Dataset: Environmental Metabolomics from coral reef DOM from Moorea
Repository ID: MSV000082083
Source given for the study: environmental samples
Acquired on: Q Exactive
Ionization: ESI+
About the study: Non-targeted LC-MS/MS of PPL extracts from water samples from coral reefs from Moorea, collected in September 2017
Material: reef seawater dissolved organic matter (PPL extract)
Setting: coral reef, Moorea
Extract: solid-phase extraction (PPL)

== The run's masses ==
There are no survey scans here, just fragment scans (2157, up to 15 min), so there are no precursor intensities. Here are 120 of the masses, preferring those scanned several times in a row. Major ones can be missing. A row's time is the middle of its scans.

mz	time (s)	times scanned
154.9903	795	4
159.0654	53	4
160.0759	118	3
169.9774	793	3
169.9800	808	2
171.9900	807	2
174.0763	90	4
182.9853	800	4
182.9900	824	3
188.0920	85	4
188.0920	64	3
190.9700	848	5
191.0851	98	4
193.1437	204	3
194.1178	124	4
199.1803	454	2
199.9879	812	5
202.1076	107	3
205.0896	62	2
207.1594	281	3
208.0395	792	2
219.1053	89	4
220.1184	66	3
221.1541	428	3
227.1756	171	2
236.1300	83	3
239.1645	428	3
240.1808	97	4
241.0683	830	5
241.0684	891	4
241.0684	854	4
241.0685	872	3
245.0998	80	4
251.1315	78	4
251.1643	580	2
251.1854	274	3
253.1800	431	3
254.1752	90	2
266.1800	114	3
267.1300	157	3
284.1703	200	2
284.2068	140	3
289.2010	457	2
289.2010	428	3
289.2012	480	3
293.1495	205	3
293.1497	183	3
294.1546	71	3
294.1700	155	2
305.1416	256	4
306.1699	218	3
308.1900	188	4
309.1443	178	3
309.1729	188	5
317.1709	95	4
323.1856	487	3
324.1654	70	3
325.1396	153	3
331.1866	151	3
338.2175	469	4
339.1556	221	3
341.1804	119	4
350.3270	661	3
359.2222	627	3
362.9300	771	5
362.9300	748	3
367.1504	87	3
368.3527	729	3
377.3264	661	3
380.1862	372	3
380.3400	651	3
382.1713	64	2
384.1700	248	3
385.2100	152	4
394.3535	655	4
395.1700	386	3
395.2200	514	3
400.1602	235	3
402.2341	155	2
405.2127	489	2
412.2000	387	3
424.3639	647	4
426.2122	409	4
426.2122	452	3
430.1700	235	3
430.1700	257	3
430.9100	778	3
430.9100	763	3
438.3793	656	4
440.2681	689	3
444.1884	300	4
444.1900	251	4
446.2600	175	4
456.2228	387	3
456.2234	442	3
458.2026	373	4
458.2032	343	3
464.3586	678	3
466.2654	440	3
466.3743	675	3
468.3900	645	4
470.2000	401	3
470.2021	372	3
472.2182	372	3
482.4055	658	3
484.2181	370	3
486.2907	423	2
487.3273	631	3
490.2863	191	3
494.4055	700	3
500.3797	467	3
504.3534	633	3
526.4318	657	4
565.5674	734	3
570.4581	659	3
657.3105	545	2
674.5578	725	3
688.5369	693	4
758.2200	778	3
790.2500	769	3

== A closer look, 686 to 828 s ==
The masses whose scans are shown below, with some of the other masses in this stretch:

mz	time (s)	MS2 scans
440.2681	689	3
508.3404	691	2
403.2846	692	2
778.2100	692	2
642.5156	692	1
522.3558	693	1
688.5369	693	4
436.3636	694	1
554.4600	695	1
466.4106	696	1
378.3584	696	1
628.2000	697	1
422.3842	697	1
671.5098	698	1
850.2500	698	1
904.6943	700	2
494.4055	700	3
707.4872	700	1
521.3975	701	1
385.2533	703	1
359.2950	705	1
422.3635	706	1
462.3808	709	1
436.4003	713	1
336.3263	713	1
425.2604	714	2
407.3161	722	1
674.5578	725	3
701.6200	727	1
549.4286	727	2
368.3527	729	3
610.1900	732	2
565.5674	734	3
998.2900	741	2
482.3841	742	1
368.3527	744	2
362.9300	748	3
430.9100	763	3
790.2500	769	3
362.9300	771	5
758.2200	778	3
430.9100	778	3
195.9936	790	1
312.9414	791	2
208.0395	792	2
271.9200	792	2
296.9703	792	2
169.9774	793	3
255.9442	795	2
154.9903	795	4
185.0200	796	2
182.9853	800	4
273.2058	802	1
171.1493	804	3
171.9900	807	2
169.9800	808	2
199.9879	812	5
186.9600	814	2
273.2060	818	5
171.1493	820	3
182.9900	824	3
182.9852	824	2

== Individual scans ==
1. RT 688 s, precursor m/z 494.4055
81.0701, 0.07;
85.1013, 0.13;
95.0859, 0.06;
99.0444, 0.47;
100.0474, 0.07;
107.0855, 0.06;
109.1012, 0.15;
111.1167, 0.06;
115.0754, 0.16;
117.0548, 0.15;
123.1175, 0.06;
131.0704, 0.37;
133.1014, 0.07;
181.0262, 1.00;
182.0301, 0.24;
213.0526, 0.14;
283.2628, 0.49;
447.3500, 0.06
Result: Composition C26H56NO7+; not identified further.

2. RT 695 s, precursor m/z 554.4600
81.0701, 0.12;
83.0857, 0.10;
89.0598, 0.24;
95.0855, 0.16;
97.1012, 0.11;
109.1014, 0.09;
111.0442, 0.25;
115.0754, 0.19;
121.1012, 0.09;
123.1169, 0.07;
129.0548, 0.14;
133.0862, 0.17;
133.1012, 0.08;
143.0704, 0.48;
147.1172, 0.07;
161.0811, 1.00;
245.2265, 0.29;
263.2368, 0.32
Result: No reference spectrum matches. No confident formula. By mass alone: 161.0811 C7H13O4+, 147.1172 C11H15+, 143.0704 C7H11O3+, 133.1012 C10H13+, 133.0862 C6H13O3+, 129.0548 C6H9O3+, 123.1169 C9H15+, 121.1012 C9H13+, 115.0754 C6H11O2+, 111.0442 C6H7O2+, 109.1014 C8H13+, 97.1012 C7H13+, 95.0855 C7H11+, 89.0598 C4H9O2+, 83.0857 C6H11+, 81.0701 C6H9+. Often a marker: 133.0862 (polyethylene glycol unit), 89.0598 (polyethylene glycol unit); isomers are possible.

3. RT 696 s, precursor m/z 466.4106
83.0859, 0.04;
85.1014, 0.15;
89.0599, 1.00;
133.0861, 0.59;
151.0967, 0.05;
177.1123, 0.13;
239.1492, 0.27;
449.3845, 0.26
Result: Tentatively CCCCCCCCCCCCCCCOCCOCCOCCOCCOCCO or a related isomer (C25H52O6, [M+NH4]+). Class: Organooxygen compounds.
Annotated peaks:
449.3845 = C25H53O6+ (loss of NH3)
239.1492 = C10H23O6+
151.0967 = C6H15O4+
85.1014 = C6H13+
83.0859 = C6H11+

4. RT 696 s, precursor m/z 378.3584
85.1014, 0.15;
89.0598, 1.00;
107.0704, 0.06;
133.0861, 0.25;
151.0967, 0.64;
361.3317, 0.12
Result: Tentatively 2-[2-(2-pentadecoxyethoxy)ethoxy]ethanol, CCCCCCCCCCCCCCCOCCOCCOCCO or a related isomer (C21H44O4, [M+NH4]+). Class: Organooxygen compounds.
Annotated peaks:
361.3317 = C21H45O4+ (loss of NH3)
151.0967 = C6H15O4+
107.0704 = C4H11O3+
85.1014 = C6H13+

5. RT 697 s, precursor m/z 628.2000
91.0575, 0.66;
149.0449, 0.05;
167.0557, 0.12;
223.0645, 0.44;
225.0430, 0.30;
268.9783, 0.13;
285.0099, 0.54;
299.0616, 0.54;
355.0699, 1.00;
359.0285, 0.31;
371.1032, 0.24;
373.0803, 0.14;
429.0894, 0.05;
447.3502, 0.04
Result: Likely siloxane background ion.

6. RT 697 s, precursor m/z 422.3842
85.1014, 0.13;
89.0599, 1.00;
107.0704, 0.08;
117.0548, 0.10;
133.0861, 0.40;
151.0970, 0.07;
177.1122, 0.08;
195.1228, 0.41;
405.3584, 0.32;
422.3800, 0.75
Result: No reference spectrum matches. No confident formula. Mass differences fit NH3 to 405.3584. By mass alone: 151.0970 C6H15O4+, 133.0861 C6H13O3+, 117.0548 C5H9O3+, 107.0704 C4H11O3+, 89.0599 C4H9O2+, 85.1014 C6H13+. Often a marker: 133.0861 (polyethylene glycol unit), 89.0599 (polyethylene glycol unit); isomers are possible.

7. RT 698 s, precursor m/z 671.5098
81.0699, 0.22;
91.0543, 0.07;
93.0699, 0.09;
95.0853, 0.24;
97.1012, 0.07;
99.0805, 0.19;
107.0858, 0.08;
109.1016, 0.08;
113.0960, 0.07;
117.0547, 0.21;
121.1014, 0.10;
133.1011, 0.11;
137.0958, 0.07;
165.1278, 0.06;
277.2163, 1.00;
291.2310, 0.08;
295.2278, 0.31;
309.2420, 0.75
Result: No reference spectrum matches. Candidate ion formulas, none certain: C38H71O9+ 0.85. The first would be C38H70O9 as [M+H]+. Under C38H71O9+: peaks explained: 309.2420 C19H33O3+, 295.2278 C18H31O3+, 277.2163 C18H29O2+, 165.1278 C11H17O+, 137.0958 C9H13O+, 133.1011 C10H13+, 121.1014 C9H13+, 117.0547 C5H9O3+, 113.0960 C7H13O+, 109.1016 C8H13+, 107.0858 C8H11+, 99.0805 C6H11O+, 97.1012 C7H13+, 95.0853 C7H11+, 93.0699 C7H9+, 91.0543 C7H7+, 81.0699 C6H9+.

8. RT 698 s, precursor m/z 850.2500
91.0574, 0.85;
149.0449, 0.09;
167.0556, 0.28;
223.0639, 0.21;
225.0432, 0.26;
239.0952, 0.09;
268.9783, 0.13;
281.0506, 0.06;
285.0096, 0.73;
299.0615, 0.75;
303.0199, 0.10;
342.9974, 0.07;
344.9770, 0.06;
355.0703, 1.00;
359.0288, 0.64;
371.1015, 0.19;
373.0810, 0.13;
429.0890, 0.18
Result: Likely siloxane background ion.

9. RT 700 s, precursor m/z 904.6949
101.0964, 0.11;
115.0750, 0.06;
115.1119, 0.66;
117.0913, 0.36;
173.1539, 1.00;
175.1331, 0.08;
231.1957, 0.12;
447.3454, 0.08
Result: Ion formula probably C46H98NO15+.
Annotated peaks:
231.1957 = C13H27O3+
175.1331 = C9H19O3+
173.1539 = C10H21O2+
117.0913 = C6H13O2+
115.1119 = C7H15O+
115.0750 = C6H11O2+
101.0964 = C6H13O+
Structure candidates for C46H94O15 [M+NH4]+, most likely first:
CCCCOCC(C)OCC(C)OCC(C)OCC(C)OCC(C)OCC(C)OCC(C)OCC(C)OCC(C)OCC(C)OCC(C)OCC(C)OCC(C)OCC(C)O (0.43)
CCCCOC(C)COC(C)COC(C)COC(C)COC(C)COC(C)COC(C)COC(C)COC(C)COC(C)COC(C)COC(C)COC(C)COC(C)CO (0.09)
other (0.48)

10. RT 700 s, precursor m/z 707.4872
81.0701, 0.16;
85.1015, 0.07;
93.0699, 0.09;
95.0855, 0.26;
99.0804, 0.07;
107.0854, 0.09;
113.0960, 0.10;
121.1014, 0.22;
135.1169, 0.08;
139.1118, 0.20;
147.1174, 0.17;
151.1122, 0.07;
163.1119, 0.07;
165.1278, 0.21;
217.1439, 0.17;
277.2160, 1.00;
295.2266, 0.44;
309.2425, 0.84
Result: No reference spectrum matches. Candidate ion formulas, none certain: C37H72O10P+ 0.65; C44H67O7+ 0.14. The first would be C37H71O10P as [M+H]+. Under C37H72O10P+: fragment formulas: 309.2425 C19H33O3+, 295.2266 C18H31O3+, 277.2160 C18H29O2+, 217.1439 C11H21O4+, 165.1278 C11H17O+, 163.1119 C11H15O+, 151.1122 C10H15O+, 147.1174 C11H15+, 139.1118 C9H15O+, 135.1169 C10H15+, 121.1014 C9H13+, 113.0960 C7H13O+, 107.0854 C8H11+, 99.0804 C6H11O+, 95.0855 C7H11+, 93.0699 C7H9+, 85.1015 C6H13+, 81.0701 C6H9+.

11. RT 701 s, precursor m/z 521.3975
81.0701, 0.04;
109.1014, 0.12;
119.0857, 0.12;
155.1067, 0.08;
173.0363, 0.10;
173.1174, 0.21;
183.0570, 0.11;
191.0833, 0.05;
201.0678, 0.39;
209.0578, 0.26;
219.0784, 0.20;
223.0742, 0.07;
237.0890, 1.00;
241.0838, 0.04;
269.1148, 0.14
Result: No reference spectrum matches. Candidate ion formulas, none certain: C28H58O6P+ 0.48. By mass alone: 173.1174 C9H17O3+, 155.1067 C9H15O2+, 119.0857 C9H11+, 109.1014 C8H13+.

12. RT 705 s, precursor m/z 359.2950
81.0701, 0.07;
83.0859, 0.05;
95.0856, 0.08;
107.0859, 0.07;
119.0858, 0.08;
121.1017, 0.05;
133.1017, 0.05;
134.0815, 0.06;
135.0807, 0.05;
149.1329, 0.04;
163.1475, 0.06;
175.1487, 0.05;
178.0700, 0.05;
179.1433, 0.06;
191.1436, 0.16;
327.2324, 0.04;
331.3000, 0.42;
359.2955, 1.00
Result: Composition C24H39O2+; not identified further.
Annotated peaks:
359.2955 = C24H39O2+ (precursor)
331.3000 = C23H39O+ (loss of CO)
191.1436 = C13H19O+
179.1433 = C12H19O+
175.1487 = C13H19+
163.1475 = C12H19+
149.1329 = C11H17+
135.0807 = C9H11O+
133.1017 = C10H13+
121.1017 = C9H13+
119.0858 = C9H11+
107.0859 = C8H11+
95.0856 = C7H11+
83.0859 = C6H11+
81.0701 = C6H9+

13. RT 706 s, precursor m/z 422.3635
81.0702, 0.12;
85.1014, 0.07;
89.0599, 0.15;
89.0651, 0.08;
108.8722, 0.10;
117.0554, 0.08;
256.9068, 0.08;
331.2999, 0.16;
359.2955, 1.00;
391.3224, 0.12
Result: Composition C26H48NO3+; not identified further.
Annotated peaks:
391.3224 = C25H43O3+ (loss of CH5N)
359.2955 = C24H39O2+
331.2999 = C23H39O+ (loss of C3H9NO2)
117.0554 = C5H9O3+
85.1014 = C6H13+
81.0702 = C6H9+

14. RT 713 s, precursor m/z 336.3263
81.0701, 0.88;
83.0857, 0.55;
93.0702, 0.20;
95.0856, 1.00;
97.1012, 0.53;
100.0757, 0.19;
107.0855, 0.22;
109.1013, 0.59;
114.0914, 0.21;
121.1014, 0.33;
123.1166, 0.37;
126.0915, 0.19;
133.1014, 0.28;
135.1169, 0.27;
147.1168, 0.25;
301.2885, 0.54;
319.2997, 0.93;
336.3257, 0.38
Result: Composition C22H42NO+; not identified further.
Annotated peaks:
336.3257 = C22H42NO+ (precursor)
319.2997 = C22H39O+ (loss of NH3)
301.2885 = C22H37+ (loss of H2O + NH3)
147.1168 = C11H15+
135.1169 = C10H15+
133.1014 = C10H13+
126.0915 = C7H12NO+
123.1166 = C9H15+
121.1014 = C9H13+
114.0914 = C6H12NO+
109.1013 = C8H13+
107.0855 = C8H11+
100.0757 = C5H10NO+
97.1012 = C7H13+
95.0856 = C7H11+
93.0702 = C7H9+
83.0857 = C6H11+
81.0701 = C6H9+

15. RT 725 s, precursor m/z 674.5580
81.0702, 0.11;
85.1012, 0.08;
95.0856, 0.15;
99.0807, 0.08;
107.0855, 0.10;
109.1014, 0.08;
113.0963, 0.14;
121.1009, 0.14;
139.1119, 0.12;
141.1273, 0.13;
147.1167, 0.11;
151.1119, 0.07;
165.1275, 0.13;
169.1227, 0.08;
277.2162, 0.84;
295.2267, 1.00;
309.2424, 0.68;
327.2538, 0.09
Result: C38H76NO8+; most likely C38H72O8 as [M+NH4]+. No structure assigned.
Annotated peaks:
327.2538 = C19H35O4+
309.2424 = C19H33O3+
295.2267 = C18H31O3+
277.2162 = C18H29O2+
169.1227 = C10H17O2+
165.1275 = C11H17O+
151.1119 = C10H15O+
147.1167 = C11H15+
141.1273 = C9H17O+
139.1119 = C9H15O+
121.1009 = C9H13+
113.0963 = C7H13O+
109.1014 = C8H13+
107.0855 = C8H11+
99.0807 = C6H11O+
95.0856 = C7H11+
85.1012 = C6H13+
81.0702 = C6H9+

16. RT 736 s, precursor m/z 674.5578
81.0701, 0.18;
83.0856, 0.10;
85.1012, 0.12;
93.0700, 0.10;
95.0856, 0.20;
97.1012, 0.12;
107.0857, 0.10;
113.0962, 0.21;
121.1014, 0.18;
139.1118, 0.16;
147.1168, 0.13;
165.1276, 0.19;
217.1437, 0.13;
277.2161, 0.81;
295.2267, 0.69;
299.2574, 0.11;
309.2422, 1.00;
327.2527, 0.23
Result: Composition C38H76NO8+; not identified further.
Annotated peaks:
327.2527 = C19H35O4+
309.2422 = C19H33O3+
299.2574 = C18H35O3+
295.2267 = C18H31O3+
277.2161 = C18H29O2+
217.1437 = C11H21O4+
165.1276 = C11H17O+
147.1168 = C11H15+
139.1118 = C9H15O+
121.1014 = C9H13+
113.0962 = C7H13O+
107.0857 = C8H11+
97.1012 = C7H13+
95.0856 = C7H11+
93.0700 = C7H9+
85.1012 = C6H13+
83.0856 = C6H11+
81.0701 = C6H9+

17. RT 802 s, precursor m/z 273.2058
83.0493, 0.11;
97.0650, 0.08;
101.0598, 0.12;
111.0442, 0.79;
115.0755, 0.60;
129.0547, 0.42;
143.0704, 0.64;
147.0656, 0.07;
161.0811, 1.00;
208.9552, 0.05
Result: C15H29O4+; most likely C15H28O4 as [M+H]+. No structure assigned. Class: Fatty Acyls.
Annotated peaks:
161.0811 = C7H13O4+
147.0656 = C6H11O4+
143.0704 = C7H11O3+
129.0547 = C6H9O3+
115.0755 = C6H11O2+
111.0442 = C6H7O2+
101.0598 = C5H9O2+
97.0650 = C6H9O+
83.0493 = C5H7O+

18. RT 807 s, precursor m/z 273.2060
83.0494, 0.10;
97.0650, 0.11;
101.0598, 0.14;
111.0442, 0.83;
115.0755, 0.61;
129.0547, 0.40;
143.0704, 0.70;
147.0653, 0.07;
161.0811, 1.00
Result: C15H29O4+; most likely C15H28O4 as [M+H]+. No structure assigned. Class: Fatty Acyls.
Annotated peaks:
161.0811 = C7H13O4+
147.0653 = C6H11O4+
143.0704 = C7H11O3+
129.0547 = C6H9O3+
115.0755 = C6H11O2+
111.0442 = C6H7O2+
101.0598 = C5H9O2+
97.0650 = C6H9O+
83.0494 = C5H7O+

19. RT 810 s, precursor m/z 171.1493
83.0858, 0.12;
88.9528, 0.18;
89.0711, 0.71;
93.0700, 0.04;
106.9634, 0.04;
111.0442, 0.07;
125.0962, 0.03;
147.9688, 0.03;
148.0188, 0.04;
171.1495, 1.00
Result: C9H19N2O+; most likely C9H18N2O as [M+H]+. No structure assigned.
Annotated peaks:
171.1495 = C9H19N2O+ (precursor)
125.0962 = C8H13O+ (loss of CH6N2)
93.0700 = C7H9+
89.0711 = C3H9N2O+ (loss of C6H10)
83.0858 = C6H11+ (loss of C3H8N2O)

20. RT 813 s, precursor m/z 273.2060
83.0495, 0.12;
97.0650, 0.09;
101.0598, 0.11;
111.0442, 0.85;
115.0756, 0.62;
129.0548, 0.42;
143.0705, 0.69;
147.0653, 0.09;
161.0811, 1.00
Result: C15H29O4+; most likely C15H28O4 as [M+H]+. No structure assigned. Class: Fatty Acyls.
Annotated peaks:
161.0811 = C7H13O4+
147.0653 = C6H11O4+
143.0705 = C7H11O3+
129.0548 = C6H9O3+
115.0756 = C6H11O2+
111.0442 = C6H7O2+
101.0598 = C5H9O2+
97.0650 = C6H9O+
83.0495 = C5H7O+

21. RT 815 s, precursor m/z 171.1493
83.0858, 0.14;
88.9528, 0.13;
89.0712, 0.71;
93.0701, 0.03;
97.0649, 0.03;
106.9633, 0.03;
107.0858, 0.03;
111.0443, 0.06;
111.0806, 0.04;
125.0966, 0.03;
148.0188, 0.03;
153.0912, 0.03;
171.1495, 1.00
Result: C9H19N2O+; most likely C9H18N2O as [M+H]+. No structure assigned.
Annotated peaks:
171.1495 = C9H19N2O+ (precursor)
125.0966 = C8H13O+ (loss of CH6N2)
111.0806 = C7H11O+ (loss of C2H8N2)
107.0858 = C8H11+
97.0649 = C6H9O+ (loss of C3H10N2)
93.0701 = C7H9+
89.0712 = C3H9N2O+ (loss of C6H10)
83.0858 = C6H11+ (loss of C3H8N2O)

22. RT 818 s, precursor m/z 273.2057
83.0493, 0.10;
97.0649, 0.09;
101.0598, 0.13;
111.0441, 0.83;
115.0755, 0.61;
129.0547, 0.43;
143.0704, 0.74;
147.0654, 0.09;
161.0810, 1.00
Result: C15H29O4+; most likely C15H28O4 as [M+H]+. No structure assigned. Class: Fatty Acyls.
Annotated peaks:
161.0810 = C7H13O4+
147.0654 = C6H11O4+
143.0704 = C7H11O3+
129.0547 = C6H9O3+
115.0755 = C6H11O2+
111.0441 = C6H7O2+
101.0598 = C5H9O2+
97.0649 = C6H9O+
83.0493 = C5H7O+

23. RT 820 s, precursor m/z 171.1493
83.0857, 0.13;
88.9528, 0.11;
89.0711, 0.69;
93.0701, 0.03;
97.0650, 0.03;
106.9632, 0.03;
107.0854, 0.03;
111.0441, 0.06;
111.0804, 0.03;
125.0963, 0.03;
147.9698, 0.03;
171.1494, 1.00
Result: C9H19N2O+; most likely C9H18N2O as [M+H]+. No structure assigned.
Annotated peaks:
171.1494 = C9H19N2O+ (precursor)
125.0963 = C8H13O+ (loss of CH6N2)
111.0804 = C7H11O+ (loss of C2H8N2)
107.0854 = C8H11+
97.0650 = C6H9O+ (loss of C3H10N2)
93.0701 = C7H9+
89.0711 = C3H9N2O+ (loss of C6H10)
83.0857 = C6H11+ (loss of C3H8N2O)

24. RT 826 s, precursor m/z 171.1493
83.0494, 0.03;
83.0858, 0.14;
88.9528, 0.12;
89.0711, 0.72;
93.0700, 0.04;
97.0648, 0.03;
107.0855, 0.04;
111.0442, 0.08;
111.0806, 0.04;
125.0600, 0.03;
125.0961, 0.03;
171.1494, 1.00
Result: C9H19N2O+; most likely C9H18N2O as [M+H]+. No structure assigned.
Annotated peaks:
171.1494 = C9H19N2O+ (precursor)
125.0961 = C8H13O+ (loss of CH6N2)
111.0806 = C7H11O+ (loss of C2H8N2)
107.0855 = C8H11+
97.0648 = C6H9O+ (loss of C3H10N2)
93.0700 = C7H9+
89.0711 = C3H9N2O+ (loss of C6H10)
83.0858 = C6H11+ (loss of C3H8N2O)
83.0494 = C5H7O+ (loss of C4H12N2)

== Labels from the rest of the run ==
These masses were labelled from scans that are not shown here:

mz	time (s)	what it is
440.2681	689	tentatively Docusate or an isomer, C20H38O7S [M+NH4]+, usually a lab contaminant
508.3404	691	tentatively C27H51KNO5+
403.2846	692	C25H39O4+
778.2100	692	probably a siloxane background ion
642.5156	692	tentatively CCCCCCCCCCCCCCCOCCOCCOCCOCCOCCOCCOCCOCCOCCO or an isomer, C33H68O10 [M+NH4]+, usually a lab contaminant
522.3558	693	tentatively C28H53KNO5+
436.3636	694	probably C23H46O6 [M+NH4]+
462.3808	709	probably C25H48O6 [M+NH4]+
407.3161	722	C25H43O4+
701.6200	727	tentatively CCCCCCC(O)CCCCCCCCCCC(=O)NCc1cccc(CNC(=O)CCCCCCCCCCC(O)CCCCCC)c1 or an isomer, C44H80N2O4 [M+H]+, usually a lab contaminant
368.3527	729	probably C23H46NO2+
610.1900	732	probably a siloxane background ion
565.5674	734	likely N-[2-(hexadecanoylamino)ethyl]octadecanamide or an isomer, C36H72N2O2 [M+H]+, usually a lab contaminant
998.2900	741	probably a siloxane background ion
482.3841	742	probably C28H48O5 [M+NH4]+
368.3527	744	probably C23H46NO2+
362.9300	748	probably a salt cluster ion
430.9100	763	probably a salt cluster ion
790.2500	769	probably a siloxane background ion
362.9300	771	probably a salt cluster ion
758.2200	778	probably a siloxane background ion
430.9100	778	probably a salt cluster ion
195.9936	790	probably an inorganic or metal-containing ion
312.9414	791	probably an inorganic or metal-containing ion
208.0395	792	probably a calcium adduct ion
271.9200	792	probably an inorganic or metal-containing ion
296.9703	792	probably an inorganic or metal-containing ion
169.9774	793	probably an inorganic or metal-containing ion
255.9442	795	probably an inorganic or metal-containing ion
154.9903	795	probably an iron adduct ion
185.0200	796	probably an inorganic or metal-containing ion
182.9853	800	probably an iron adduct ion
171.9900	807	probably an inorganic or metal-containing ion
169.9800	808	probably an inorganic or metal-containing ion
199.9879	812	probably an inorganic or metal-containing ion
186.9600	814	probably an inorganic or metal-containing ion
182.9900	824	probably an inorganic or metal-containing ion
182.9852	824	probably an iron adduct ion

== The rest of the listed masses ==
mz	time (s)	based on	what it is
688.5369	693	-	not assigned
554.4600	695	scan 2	not assigned
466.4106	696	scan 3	tentatively CCCCCCCCCCCCCCCOCCOCCOCCOCCOCCO or an isomer, C25H52O6 [M+NH4]+, usually a lab contaminant
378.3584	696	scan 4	tentatively 2-[2-(2-pentadecoxyethoxy)ethoxy]ethanol or an isomer, C21H44O4 [M+NH4]+, usually a lab contaminant
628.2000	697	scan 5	probably a siloxane background ion
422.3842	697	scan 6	not assigned
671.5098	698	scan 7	not assigned
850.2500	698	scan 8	probably a siloxane background ion
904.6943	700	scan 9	tentatively C46H98NO15+
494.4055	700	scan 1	probably C26H56NO7+
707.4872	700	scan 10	not assigned
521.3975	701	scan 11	not assigned
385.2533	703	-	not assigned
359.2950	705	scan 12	C24H39O2+
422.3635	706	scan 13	C26H48NO3+
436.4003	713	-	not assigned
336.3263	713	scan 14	C22H42NO+
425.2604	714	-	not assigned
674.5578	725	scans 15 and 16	probably C38H72O8 [M+NH4]+
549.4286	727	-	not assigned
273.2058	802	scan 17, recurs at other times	probably C15H28O4 [M+H]+ (perhaps background, or a peak's tail)
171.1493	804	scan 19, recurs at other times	probably C9H18N2O [M+H]+ (perhaps background, or a peak's tail)
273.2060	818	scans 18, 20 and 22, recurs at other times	probably C15H28O4 [M+H]+ (perhaps background, or a peak's tail)
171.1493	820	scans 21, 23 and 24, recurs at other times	probably C9H18N2O [M+H]+ (perhaps background, or a peak's tail)